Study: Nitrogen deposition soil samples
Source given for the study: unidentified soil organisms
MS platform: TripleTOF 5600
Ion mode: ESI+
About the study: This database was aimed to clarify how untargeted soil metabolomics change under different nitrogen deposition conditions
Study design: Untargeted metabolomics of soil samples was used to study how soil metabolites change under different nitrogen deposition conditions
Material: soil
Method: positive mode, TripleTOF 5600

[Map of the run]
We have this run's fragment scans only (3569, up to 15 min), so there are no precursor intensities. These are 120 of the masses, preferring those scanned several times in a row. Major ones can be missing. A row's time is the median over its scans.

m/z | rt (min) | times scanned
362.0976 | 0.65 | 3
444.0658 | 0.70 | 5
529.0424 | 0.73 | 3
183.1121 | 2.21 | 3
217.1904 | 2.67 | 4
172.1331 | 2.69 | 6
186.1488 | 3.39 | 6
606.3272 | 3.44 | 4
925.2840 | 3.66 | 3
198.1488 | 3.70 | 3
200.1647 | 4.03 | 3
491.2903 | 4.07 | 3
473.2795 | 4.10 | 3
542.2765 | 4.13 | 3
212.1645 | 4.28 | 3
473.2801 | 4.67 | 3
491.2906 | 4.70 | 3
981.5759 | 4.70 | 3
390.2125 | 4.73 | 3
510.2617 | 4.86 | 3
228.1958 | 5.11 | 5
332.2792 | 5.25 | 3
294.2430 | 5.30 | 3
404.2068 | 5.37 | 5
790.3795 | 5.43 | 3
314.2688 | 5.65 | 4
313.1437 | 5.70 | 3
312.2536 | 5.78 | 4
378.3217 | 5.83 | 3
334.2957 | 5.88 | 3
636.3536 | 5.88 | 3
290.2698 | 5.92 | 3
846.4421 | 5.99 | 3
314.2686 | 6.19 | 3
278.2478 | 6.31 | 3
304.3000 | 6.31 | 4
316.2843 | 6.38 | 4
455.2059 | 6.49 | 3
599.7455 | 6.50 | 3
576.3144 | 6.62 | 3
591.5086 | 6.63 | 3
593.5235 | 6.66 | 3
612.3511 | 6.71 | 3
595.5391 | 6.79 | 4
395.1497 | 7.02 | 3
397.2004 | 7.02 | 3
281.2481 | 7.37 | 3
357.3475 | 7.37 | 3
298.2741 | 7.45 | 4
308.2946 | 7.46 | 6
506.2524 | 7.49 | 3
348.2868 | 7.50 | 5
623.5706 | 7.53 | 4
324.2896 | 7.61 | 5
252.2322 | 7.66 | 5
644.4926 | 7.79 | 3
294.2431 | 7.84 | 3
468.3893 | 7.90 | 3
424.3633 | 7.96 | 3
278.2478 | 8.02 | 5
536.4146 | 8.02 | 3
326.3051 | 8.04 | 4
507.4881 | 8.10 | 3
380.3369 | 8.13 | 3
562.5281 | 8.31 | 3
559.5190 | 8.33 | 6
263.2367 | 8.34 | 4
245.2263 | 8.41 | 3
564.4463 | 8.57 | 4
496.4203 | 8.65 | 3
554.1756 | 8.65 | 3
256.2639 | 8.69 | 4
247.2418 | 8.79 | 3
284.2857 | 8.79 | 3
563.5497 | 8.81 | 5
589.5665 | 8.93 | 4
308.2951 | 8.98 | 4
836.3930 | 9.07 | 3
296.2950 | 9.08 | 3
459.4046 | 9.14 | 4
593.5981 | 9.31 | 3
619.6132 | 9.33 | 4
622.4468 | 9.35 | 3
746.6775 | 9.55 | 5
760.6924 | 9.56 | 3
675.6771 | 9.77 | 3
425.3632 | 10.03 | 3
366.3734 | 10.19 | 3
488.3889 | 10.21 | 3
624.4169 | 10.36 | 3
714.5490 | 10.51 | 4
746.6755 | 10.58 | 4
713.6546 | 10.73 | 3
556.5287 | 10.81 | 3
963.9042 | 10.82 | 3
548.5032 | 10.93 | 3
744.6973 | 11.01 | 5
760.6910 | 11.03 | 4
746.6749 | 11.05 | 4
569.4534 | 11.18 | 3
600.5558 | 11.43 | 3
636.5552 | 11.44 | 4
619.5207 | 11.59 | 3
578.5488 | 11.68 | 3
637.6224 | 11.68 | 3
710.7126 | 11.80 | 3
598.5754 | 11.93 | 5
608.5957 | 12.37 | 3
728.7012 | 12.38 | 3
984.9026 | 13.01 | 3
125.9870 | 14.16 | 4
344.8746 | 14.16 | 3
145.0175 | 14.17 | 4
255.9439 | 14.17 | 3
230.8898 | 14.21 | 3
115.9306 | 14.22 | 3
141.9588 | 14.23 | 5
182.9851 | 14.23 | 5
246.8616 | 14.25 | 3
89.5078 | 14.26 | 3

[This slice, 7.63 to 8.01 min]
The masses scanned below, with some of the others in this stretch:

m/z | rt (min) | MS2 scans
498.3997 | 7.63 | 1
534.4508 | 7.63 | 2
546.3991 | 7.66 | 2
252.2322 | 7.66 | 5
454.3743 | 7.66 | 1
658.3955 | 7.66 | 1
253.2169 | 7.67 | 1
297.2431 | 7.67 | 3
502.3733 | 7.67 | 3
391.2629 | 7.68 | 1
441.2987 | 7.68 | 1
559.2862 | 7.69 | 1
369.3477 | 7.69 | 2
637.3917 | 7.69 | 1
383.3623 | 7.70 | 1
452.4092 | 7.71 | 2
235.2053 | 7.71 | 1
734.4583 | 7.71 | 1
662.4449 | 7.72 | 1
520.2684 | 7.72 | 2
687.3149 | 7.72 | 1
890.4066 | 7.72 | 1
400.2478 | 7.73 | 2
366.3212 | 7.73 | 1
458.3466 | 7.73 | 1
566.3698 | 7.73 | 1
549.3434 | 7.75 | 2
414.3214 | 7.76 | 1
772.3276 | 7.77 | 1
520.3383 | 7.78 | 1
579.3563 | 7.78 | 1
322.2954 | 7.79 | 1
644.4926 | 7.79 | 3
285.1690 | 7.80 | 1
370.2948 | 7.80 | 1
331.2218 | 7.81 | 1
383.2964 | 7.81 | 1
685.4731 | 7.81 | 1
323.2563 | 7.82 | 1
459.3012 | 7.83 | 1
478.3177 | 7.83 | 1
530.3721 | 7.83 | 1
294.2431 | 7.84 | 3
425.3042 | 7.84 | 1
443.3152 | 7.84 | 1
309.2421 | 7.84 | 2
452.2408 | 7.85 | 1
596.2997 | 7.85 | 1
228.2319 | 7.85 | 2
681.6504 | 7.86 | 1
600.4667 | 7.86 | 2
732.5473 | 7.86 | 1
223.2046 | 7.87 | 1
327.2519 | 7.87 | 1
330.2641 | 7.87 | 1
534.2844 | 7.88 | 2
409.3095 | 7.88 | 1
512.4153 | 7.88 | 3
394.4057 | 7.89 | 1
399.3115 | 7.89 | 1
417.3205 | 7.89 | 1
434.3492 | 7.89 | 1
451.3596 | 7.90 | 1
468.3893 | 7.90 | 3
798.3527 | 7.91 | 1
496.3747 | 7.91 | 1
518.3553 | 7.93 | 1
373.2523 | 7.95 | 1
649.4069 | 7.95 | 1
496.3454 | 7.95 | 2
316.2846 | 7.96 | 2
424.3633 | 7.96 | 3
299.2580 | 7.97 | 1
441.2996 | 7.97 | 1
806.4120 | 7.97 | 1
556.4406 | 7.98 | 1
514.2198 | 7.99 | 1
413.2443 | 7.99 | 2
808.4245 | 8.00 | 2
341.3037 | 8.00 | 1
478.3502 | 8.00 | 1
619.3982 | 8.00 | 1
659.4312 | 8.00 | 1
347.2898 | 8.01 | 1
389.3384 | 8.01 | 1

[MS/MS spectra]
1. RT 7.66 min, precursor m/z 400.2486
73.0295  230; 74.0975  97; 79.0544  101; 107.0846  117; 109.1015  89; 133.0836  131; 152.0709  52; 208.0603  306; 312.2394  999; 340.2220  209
Small ions: 109.1015 C8H13+, 79.0544 C6H7+, 74.0975 C4H12N+, 73.0295 C3H5O2+. No formula scored well. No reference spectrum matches.

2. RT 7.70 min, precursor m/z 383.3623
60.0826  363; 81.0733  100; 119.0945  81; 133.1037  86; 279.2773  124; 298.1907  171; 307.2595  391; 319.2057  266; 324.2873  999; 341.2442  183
Precursor loses C3H9N to 324.2873. No formula scored well. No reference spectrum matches.

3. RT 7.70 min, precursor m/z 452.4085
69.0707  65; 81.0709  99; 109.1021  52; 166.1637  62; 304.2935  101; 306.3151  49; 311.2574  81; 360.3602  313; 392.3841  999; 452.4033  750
Precursor loses C2H4O2 to 392.3841. Ranked ion formulas (unconfirmed): C28H54NO3+ 0.59. Top candidate: [M+H]+ of C28H53NO3. Assuming C28H54NO3+: fragments: 392.3841 C26H50NO+, 360.3602 C25H46N+, 311.2574 C19H35O3+, 306.3151 C21H40N+, 109.1021 C8H13+, 81.0709 C6H9+, 69.0707 C5H9+. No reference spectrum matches.

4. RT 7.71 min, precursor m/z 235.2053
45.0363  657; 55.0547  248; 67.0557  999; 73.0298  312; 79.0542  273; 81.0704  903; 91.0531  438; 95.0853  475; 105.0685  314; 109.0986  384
The ion is C16H27O+.
Peaks:
105.0685 C8H9+ (loss of C8H18O)
95.0853 C7H11+ (loss of C9H16O)
91.0531 C7H7+ (loss of C9H20O)
81.0704 C6H9+ (loss of C10H18O)
79.0542 C6H7+ (loss of C10H20O)
67.0557 C5H7+ (loss of C11H20O)
55.0547 C4H7+ (loss of C12H20O)

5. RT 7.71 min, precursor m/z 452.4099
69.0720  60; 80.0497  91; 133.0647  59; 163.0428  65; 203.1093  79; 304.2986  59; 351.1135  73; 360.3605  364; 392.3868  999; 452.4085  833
Ion C28H54NO3+, likely [M+H]+ of C28H53NO3; structure open.
Peaks:
452.4085 C28H54NO3+ precursor
392.3868 C26H50NO+ (loss of C2H4O2)
360.3605 C25H46N+ (loss of C3H8O3)
304.2986 C21H38N+ (loss of C7H16O3)
133.0647 C9H9O+
80.0497 C5H6N+

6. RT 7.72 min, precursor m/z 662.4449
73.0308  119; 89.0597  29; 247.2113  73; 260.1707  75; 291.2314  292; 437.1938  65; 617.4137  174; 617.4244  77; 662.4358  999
Precursor loses CH3NO to 617.4244. Small ions: 89.0597 C4H9O2+. No formula scored well. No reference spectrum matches.

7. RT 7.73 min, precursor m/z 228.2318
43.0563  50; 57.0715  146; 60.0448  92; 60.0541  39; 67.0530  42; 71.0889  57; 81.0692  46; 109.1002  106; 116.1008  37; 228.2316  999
Ion C14H30NO+, likely [M+H]+ of C14H29NO; structure open.
Chance of each structure for C14H29NO [M+H]+:
Tetradecanamide, CCCCCCCCCCCCCC(N)=O: 21%
N-dodecylacetamide, CCCCCCCCCCCCNC(C)=O: 5%
N-dodecyl-N-methylformamide, CCCCCCCCCCCCN(C)C=O: 4%
other: 70%
Peaks:
228.2316 C14H30NO+ precursor
109.1002 C8H13+
81.0692 C6H9+
67.0530 C5H7+
60.0448 C2H6NO+ (loss of C12H24)
57.0715 C4H9+ (loss of C10H21NO)

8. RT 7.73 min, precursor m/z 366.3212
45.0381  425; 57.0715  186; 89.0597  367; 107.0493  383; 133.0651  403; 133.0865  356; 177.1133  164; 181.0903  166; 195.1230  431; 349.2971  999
Ion C19H44NO5+, likely [M+NH4]+ of C19H40O5; structure open. Class: Organooxygen compounds.
Chance of each structure for C19H40O5 [M+NH4]+:
2-[2-[2-(2-undecoxyethoxy)ethoxy]ethoxy]ethanol, CCCCCCCCCCCOCCOCCOCCOCCO: 49%
2-[2-[2-[2-(8-methyldecoxy)ethoxy]ethoxy]ethoxy]ethanol, CCC(C)CCCCCCCOCCOCCOCCOCCO: 6%
2-[2-[2-[2-(9-methyldecoxy)ethoxy]ethoxy]ethoxy]ethanol, CC(C)CCCCCCCCOCCOCCOCCOCCO: 4%
2-[2-[2-[2-(5-methyldecoxy)ethoxy]ethoxy]ethoxy]ethanol, CCCCCC(C)CCCCOCCOCCOCCOCCO: 4%
2-[2-[2-[2-(3-methyldecoxy)ethoxy]ethoxy]ethoxy]ethanol, CCCCCCCC(C)CCOCCOCCOCCOCCO: 3%
other: 34%
Peaks:
349.2971 C19H41O5+ (loss of NH3)
195.1230 C8H19O5+ (loss of C11H25N)
107.0493 C7H7O+
57.0715 C4H9+

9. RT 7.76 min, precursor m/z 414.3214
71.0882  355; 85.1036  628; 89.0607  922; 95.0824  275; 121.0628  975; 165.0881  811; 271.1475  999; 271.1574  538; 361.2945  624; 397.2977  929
The ion is C23H44NO5+. A better scan would help confirm this. Much of the strong signal is not assigned to this ion.

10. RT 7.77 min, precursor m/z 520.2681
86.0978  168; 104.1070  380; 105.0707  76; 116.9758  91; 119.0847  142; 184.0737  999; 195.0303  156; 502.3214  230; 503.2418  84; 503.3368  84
Small ions: 104.1070 C5H14NO+, 86.0978 C5H12N+. Possible markers: 104.1070 (choline). Ranked ion formulas (unconfirmed): C24H43NO9P+ 0.25; C26H38N3O8+ 0.09. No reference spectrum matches.

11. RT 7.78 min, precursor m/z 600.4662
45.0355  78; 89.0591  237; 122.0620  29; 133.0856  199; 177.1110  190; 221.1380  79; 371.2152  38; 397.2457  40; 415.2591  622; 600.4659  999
Tentatively Polidocanol, CCCCCCCCCCCCOCCOCCOCCOCCOCCOCCOCCOCCOCCO or a related isomer (C30H62O10, [M+NH4]+). Class: Organooxygen compounds.
Peaks:
600.4659 C30H66NO10+ precursor
221.1380 C10H21O5+
177.1110 C8H17O4+
133.0856 C6H13O3+
89.0591 C4H9O2+

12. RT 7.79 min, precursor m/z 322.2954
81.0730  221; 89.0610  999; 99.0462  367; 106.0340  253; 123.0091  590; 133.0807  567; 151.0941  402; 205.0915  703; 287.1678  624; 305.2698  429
[M+NH4]+ of C17H36O4; probably 2-[2-(2-undecoxyethoxy)ethoxy]ethanol, CCCCCCCCCCCOCCOCCOCCO or a near isomer. Much of the strong signal is not assigned to this ion.

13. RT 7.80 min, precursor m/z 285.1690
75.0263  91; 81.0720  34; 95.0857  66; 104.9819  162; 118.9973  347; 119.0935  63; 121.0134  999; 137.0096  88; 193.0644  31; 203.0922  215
Small ions: 95.0857 C7H11+. Ranked ion formulas (unconfirmed): C15H25O5+ 0.48. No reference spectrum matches.

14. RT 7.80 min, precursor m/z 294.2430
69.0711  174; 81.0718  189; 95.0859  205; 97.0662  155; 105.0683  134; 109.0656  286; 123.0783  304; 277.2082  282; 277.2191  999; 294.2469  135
Best ion formula, uncertain: C18H32NO2+.

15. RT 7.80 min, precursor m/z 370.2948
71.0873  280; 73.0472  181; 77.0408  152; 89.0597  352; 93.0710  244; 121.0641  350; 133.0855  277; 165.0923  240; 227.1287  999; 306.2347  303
The ion is C21H40NO4+.
Peaks:
227.1287 C12H19O4+ (loss of C9H21N)
165.0923 C10H13O2+
121.0641 C8H9O+
93.0710 C7H9+

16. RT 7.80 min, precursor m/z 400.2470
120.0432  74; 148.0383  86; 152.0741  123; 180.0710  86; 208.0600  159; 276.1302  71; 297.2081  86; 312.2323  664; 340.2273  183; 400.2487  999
Best ion formula, uncertain: C24H34NO4+. A better scan would help confirm this.
Chance of each structure for C24H33NO4 [M+H]+:
CC1=CCCC2C1(C)CCC(C)C2(C)CC1=CC(=O)C=C(NCCC(=O)O)C1=O: 7%
dehydrolucidusculine, C=C1C2CC3(C1OC(C)=O)C1CC4C5(C)CCC6OC5N(CC)C1C64C3CC2O: 4%
other: 89%
Peaks:
400.2487 C24H34NO4+ precursor
340.2273 C22H30NO2+ (loss of C2H4O2)
312.2323 C21H30NO+ (loss of C3H4O3)
208.0600 C10H10NO4+ (loss of C14H24)
148.0383 C8H6NO2+
120.0432 C7H6NO+

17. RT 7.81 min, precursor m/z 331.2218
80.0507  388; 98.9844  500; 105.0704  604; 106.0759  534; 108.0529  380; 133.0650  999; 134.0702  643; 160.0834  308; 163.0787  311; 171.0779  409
Small ions: 105.0704 C8H9+, 80.0507 C5H6N+. No formula scored well. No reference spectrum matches.

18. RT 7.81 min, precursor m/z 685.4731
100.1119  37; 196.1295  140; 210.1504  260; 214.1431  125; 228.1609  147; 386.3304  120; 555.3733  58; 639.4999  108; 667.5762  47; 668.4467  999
Tentatively CCC(C)C1C(=O)OC(C(C)C)C(=O)N(C)C(CC(C)C)C(=O)OC(C(C)C)C(=O)N(C)C(C(C)C)C(=O)OC(C(C)C)C(=O)N1C or a related isomer (C35H61N3O9, [M+NH4]+). Class: Peptidomimetics.
Chance of each structure for C35H61N3O9 [M+NH4]+:
Enniatin A1, CCC(C)C1C(=O)OC(C(C)C)C(=O)N(C)C(C(C)CC)C(=O)OC(C(C)C)C(=O)N(C)C(C(C)C)C(=O)OC(C(C)C)C(=O)N1C: 7%
CCC(C)C1C(=O)OC(C(C)C)C(=O)N(C)C(CC(C)C)C(=O)OC(C(C)C)C(=O)N(C)C(C(C)C)C(=O)OC(C(C)C)C(=O)N1C: 7%
CCC(C)C1OC(=O)C(C(C)C)N(C)C(=O)C(C(C)C)OC(=O)C(CC(C)C)N(C)C(=O)C(C(C)C)OC(=O)C(C(C)C)N(C)C1=O: 5%
CCC(C)C1OC(=O)C(C(C)C)N(C)C(=O)C(C(C)C)OC(=O)C(C(C)C)N(C)C(=O)C(C(C)C)OC(=O)C(CC(C)C)N(C)C1=O: 5%
other: 76%
Peaks:
668.4467 C35H62N3O9+ (loss of NH3)
228.1609 C12H22NO3+
214.1431 C11H20NO3+
210.1504 C12H20NO2+
196.1295 C6H18N3O4+

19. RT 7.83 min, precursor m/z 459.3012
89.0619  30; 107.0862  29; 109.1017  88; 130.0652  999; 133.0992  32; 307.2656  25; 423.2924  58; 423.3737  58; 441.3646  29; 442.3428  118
Small ions: 130.0652 C9H8N+, 109.1017 C8H13+. Possible markers: 130.0652 (indole methylene). No formula scored well. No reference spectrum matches.

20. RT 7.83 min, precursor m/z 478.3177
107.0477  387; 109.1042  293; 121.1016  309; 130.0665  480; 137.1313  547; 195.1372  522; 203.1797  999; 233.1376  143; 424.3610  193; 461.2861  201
Ranked ion formulas (unconfirmed): C27H44NO6+ 0.50. Assuming C27H44NO6+: fragment formulas: 461.2861 C27H41O6+, 233.1376 C11H21O5+, 203.1797 C15H23+, 195.1372 C12H19O2+, 137.1313 C10H17+, 130.0665 C9H8N+, 121.1016 C9H13+, 107.0477 C7H7O+. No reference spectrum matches.

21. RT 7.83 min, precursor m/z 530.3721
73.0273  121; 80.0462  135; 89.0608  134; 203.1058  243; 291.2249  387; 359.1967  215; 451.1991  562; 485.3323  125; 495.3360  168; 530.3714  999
Precursor loses H2O + NH3 to 495.3360. Small ions: 89.0608 C4H9O2+, 73.0273 C3H5O2+. Possible markers: 89.0608 (polyethylene glycol unit). No formula scored well. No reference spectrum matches.

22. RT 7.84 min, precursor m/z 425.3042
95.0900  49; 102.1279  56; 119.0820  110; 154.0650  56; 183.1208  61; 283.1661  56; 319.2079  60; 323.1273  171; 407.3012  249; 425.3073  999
Best ion formula, uncertain: C28H41O3+. A better scan would help confirm this.

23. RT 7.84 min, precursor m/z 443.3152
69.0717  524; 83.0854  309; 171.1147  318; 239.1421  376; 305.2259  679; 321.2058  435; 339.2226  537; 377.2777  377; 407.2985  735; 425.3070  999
Best ion formula, uncertain: C28H43O4+. A better scan would help confirm this.

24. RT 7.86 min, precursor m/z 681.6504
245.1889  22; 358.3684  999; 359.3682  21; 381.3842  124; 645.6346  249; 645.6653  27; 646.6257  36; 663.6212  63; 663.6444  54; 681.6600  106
Ranked ion formulas (unconfirmed): C42H85N2O4+ 0.71. Assuming C42H85N2O4+: peaks explained: 663.6444 C42H83N2O3+, 645.6346 C42H81N2O2+, 381.3842 C24H49N2O+, 358.3684 C22H48NO2+. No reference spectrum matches.

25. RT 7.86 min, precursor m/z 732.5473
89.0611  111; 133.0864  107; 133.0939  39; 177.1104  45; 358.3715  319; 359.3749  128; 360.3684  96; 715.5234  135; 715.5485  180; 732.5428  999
Best ion formula, uncertain: C36H78NO13+. A better scan would help confirm this.

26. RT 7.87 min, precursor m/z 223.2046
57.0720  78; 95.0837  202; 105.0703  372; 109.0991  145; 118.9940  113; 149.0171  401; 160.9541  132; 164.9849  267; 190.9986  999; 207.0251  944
Best ion formula, uncertain: C15H27O+. A better scan would help confirm this. Much of the strong signal is not assigned to this ion.

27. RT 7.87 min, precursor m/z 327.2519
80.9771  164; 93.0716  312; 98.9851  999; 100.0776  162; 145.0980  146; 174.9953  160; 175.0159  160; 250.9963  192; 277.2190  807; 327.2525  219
Best ion formula, uncertain: C19H35O4+. A better scan would help confirm this. Much of the strong signal is not assigned to this ion.

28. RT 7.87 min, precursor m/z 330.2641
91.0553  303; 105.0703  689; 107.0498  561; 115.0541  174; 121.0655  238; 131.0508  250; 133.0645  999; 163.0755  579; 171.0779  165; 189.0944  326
Best ion formula, uncertain: C18H36NO4+.
Peaks:
163.0755 C10H11O2+
133.0645 C9H9O+
121.0655 C8H9O+
115.0541 C9H7+
107.0498 C7H7O+
105.0703 C8H9+
91.0553 C7H7+

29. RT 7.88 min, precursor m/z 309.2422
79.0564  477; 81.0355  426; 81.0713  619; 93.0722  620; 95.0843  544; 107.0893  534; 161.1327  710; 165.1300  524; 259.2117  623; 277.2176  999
The ion is C19H33O3+. Much of the strong signal is not assigned to this ion.

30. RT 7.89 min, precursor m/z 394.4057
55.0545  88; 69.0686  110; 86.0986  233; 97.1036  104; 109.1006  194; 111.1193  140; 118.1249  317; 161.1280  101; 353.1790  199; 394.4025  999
Small ions: 69.0686 C5H9+, 55.0545 C4H7+. No formula scored well. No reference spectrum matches.

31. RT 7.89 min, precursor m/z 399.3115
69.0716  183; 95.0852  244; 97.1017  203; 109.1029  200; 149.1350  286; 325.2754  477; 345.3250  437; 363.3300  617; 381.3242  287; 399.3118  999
Best ion formula, uncertain: C23H43O5+. A better scan would help confirm this.

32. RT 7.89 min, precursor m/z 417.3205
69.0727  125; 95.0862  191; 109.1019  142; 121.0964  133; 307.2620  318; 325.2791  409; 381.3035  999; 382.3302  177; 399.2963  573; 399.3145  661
The ion is C23H45O6+. A better scan would help confirm this.

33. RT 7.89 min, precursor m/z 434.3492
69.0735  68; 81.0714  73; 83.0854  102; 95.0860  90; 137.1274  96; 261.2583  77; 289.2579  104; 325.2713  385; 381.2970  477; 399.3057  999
Likely the lipid MG 20:1;O2 (C23H44O6, [M+NH4]+).
Peaks:
399.3057 C23H43O5+ (loss of H2O + NH3)
381.2970 C23H41O4+ (loss of 2 H2O + NH3)
325.2713 C20H37O3+
95.0860 C7H11+
83.0854 C6H11+
81.0714 C6H9+

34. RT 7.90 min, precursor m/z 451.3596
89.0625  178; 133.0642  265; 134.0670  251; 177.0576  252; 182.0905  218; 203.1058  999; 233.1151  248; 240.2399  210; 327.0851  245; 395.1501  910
Best ion formula, uncertain: C24H51O7+. This ion alone may not settle the call.

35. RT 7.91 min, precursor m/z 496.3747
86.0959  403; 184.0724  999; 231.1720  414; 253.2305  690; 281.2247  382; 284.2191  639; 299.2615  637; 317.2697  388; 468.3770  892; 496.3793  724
Precursor loses CO to 468.3770. Small ions: 86.0959 C5H12N+. No formula scored well. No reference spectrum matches.

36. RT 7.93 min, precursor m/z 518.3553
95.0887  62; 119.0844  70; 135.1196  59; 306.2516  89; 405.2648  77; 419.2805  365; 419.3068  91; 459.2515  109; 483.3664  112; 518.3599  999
Ion C27H49N3NaO5+, likely [M+Na]+ of C27H49N3O5; structure open. This ion alone may not settle the call.

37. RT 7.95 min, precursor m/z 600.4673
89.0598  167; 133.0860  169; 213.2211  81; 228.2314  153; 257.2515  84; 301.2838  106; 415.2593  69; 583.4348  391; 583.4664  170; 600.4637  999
The ion is C30H66NO10+.
Peaks:
600.4637 C30H66NO10+ precursor
583.4348 C30H63O10+ (loss of NH3)
228.2314 C14H30NO+
213.2211 C14H29O+
133.0860 C6H13O3+
89.0598 C4H9O2+

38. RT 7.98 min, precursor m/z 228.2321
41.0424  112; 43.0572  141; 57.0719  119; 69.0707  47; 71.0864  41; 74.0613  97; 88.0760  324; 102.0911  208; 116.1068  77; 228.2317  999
[M+H]+ of C14H29NO; probably Tetradecanamide, CCCCCCCCCCCCCC(N)=O or a near isomer. Class: Fatty Acyls.
Peaks:
228.2317 C14H30NO+ precursor
116.1068 C6H14NO+ (loss of C8H16)
102.0911 C5H12NO+ (loss of C9H18)
88.0760 C4H10NO+ (loss of C10H20)
74.0613 C3H8NO+ (loss of C11H22)
71.0864 C5H11+ (loss of C9H19NO)
69.0707 C5H9+ (loss of C9H21NO)

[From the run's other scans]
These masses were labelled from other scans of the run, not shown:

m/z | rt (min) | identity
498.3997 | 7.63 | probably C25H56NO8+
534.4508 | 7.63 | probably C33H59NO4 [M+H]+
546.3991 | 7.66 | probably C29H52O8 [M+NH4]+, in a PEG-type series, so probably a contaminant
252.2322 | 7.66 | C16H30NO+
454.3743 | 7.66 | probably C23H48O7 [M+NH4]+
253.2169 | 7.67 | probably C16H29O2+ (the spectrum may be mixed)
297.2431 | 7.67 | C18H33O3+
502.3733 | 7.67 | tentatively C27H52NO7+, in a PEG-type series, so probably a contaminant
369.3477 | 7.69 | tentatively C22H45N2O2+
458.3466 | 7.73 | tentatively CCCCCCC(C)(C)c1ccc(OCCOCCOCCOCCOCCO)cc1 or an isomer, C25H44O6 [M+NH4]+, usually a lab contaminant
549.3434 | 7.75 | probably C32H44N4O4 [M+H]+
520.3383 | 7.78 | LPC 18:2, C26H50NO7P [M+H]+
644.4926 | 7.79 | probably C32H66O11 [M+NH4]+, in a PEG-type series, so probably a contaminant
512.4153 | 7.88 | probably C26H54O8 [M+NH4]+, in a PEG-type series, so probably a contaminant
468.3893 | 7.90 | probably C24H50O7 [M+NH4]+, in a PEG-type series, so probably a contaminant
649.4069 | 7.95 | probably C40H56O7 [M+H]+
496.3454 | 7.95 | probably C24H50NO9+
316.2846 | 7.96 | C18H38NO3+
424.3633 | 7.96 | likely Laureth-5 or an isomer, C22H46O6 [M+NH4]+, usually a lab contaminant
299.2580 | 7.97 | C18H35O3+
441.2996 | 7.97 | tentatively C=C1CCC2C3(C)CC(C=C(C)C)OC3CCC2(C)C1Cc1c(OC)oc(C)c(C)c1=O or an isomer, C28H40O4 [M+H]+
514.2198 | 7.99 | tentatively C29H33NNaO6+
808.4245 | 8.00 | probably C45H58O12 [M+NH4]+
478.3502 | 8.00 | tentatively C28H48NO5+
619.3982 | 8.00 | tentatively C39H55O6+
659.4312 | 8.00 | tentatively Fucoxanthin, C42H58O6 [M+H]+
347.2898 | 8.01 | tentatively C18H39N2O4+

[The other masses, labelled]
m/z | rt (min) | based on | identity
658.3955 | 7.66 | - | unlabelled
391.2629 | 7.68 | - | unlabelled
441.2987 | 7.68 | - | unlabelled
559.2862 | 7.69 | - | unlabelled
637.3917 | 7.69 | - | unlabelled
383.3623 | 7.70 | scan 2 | unlabelled
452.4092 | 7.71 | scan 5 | probably C28H53NO3 [M+H]+
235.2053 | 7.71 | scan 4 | C16H27O+
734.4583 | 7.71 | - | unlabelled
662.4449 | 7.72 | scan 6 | unlabelled
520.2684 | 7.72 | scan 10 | unlabelled
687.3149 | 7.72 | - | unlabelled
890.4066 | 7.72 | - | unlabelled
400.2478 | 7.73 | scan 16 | tentatively C24H34NO4+
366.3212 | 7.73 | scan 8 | probably C19H40O5 [M+NH4]+
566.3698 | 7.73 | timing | probably [M+NH4]+ of the molecule that gives 549.3434 (C32H44N4O4)
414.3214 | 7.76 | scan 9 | probably C23H44NO5+ (the spectrum may be mixed)
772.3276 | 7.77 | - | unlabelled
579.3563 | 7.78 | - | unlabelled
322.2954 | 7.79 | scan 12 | likely 2-[2-(2-undecoxyethoxy)ethoxy]ethanol or an isomer, C17H36O4 [M+NH4]+ (the spectrum may be mixed), usually a lab contaminant
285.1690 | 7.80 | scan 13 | unlabelled
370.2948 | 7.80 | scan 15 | C21H40NO4+
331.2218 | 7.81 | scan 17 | unlabelled
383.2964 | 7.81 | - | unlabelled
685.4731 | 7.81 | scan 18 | tentatively CCC(C)C1C(=O)OC(C(C)C)C(=O)N(C)C(CC(C)C)C(=O)OC(C(C)C)C(=O)N(C)C(C(C)C)C(=O)OC(C(C)C)C(=O)N1C or an isomer, C35H61N3O9 [M+NH4]+
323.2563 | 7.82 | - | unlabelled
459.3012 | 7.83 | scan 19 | unlabelled
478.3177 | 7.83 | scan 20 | unlabelled
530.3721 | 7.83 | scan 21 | unlabelled
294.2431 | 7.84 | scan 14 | tentatively C18H32NO2+
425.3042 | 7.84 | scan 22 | tentatively C28H41O3+
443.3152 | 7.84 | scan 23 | tentatively C28H43O4+
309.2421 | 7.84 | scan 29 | probably C19H33O3+ (the spectrum may be mixed)
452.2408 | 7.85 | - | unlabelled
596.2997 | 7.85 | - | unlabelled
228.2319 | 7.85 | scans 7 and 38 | likely Tetradecanamide or an isomer, C14H29NO [M+H]+, usually a lab contaminant
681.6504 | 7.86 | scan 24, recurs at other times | unlabelled (perhaps background, or a peak's tail)
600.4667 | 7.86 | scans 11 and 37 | tentatively Polidocanol or an isomer, C30H62O10 [M+NH4]+, usually a lab contaminant
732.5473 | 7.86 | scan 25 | tentatively C36H78NO13+
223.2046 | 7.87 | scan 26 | tentatively C15H27O+ (the spectrum may be mixed)
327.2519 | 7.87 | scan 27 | tentatively C19H35O4+ (the spectrum may be mixed)
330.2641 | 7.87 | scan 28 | tentatively C18H36NO4+
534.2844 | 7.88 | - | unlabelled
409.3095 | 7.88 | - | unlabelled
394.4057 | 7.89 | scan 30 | unlabelled
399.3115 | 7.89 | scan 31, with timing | probably [M+H-H2O]+ of the molecule that gives 434.3492 (likely MG 20:1;O2)
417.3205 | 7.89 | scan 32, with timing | probably [M+H]+ of the molecule that gives 434.3492 (likely MG 20:1;O2)
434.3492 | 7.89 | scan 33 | likely MG 20:1;O2, C23H44O6 [M+NH4]+
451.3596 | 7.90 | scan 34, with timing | probably [M+H]+ of the molecule that gives 468.3893 (C24H50O7), in a PEG-type series, so probably a contaminant
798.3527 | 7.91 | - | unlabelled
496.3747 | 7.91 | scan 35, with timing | probably [M+H]+ of the molecule that gives 518.3553 (C27H49N3O5)
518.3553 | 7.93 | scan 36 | probably C27H49N3O5 [M+Na]+
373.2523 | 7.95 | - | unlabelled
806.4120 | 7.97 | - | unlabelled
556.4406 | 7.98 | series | likely an ethoxylated polymer, one of a series 44.026 Da apart in neutral mass
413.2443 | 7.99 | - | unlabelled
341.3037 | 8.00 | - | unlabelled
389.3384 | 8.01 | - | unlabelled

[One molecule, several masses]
- At 7.75 min, 2 masses probably come from one molecule, C32H44N4O4: 549.3434 [M+H]+ and 566.3698 [M+NH4]+.
- At 7.89 min, 3 masses probably come from one molecule, likely MG 20:1;O2 (C23H44O6): 434.3492 [M+NH4]+, 417.3205 [M+H]+ and 399.3115 [M+H-H2O]+.
- At 7.90 min, 2 masses probably come from one molecule, C24H50O7, in a PEG-type series, so probably a contaminant: 468.3893 [M+NH4]+ and 451.3596 [M+H]+.
- At 7.93 min, 2 masses probably come from one molecule, C27H49N3O5: 518.3553 [M+Na]+ and 496.3747 [M+H]+.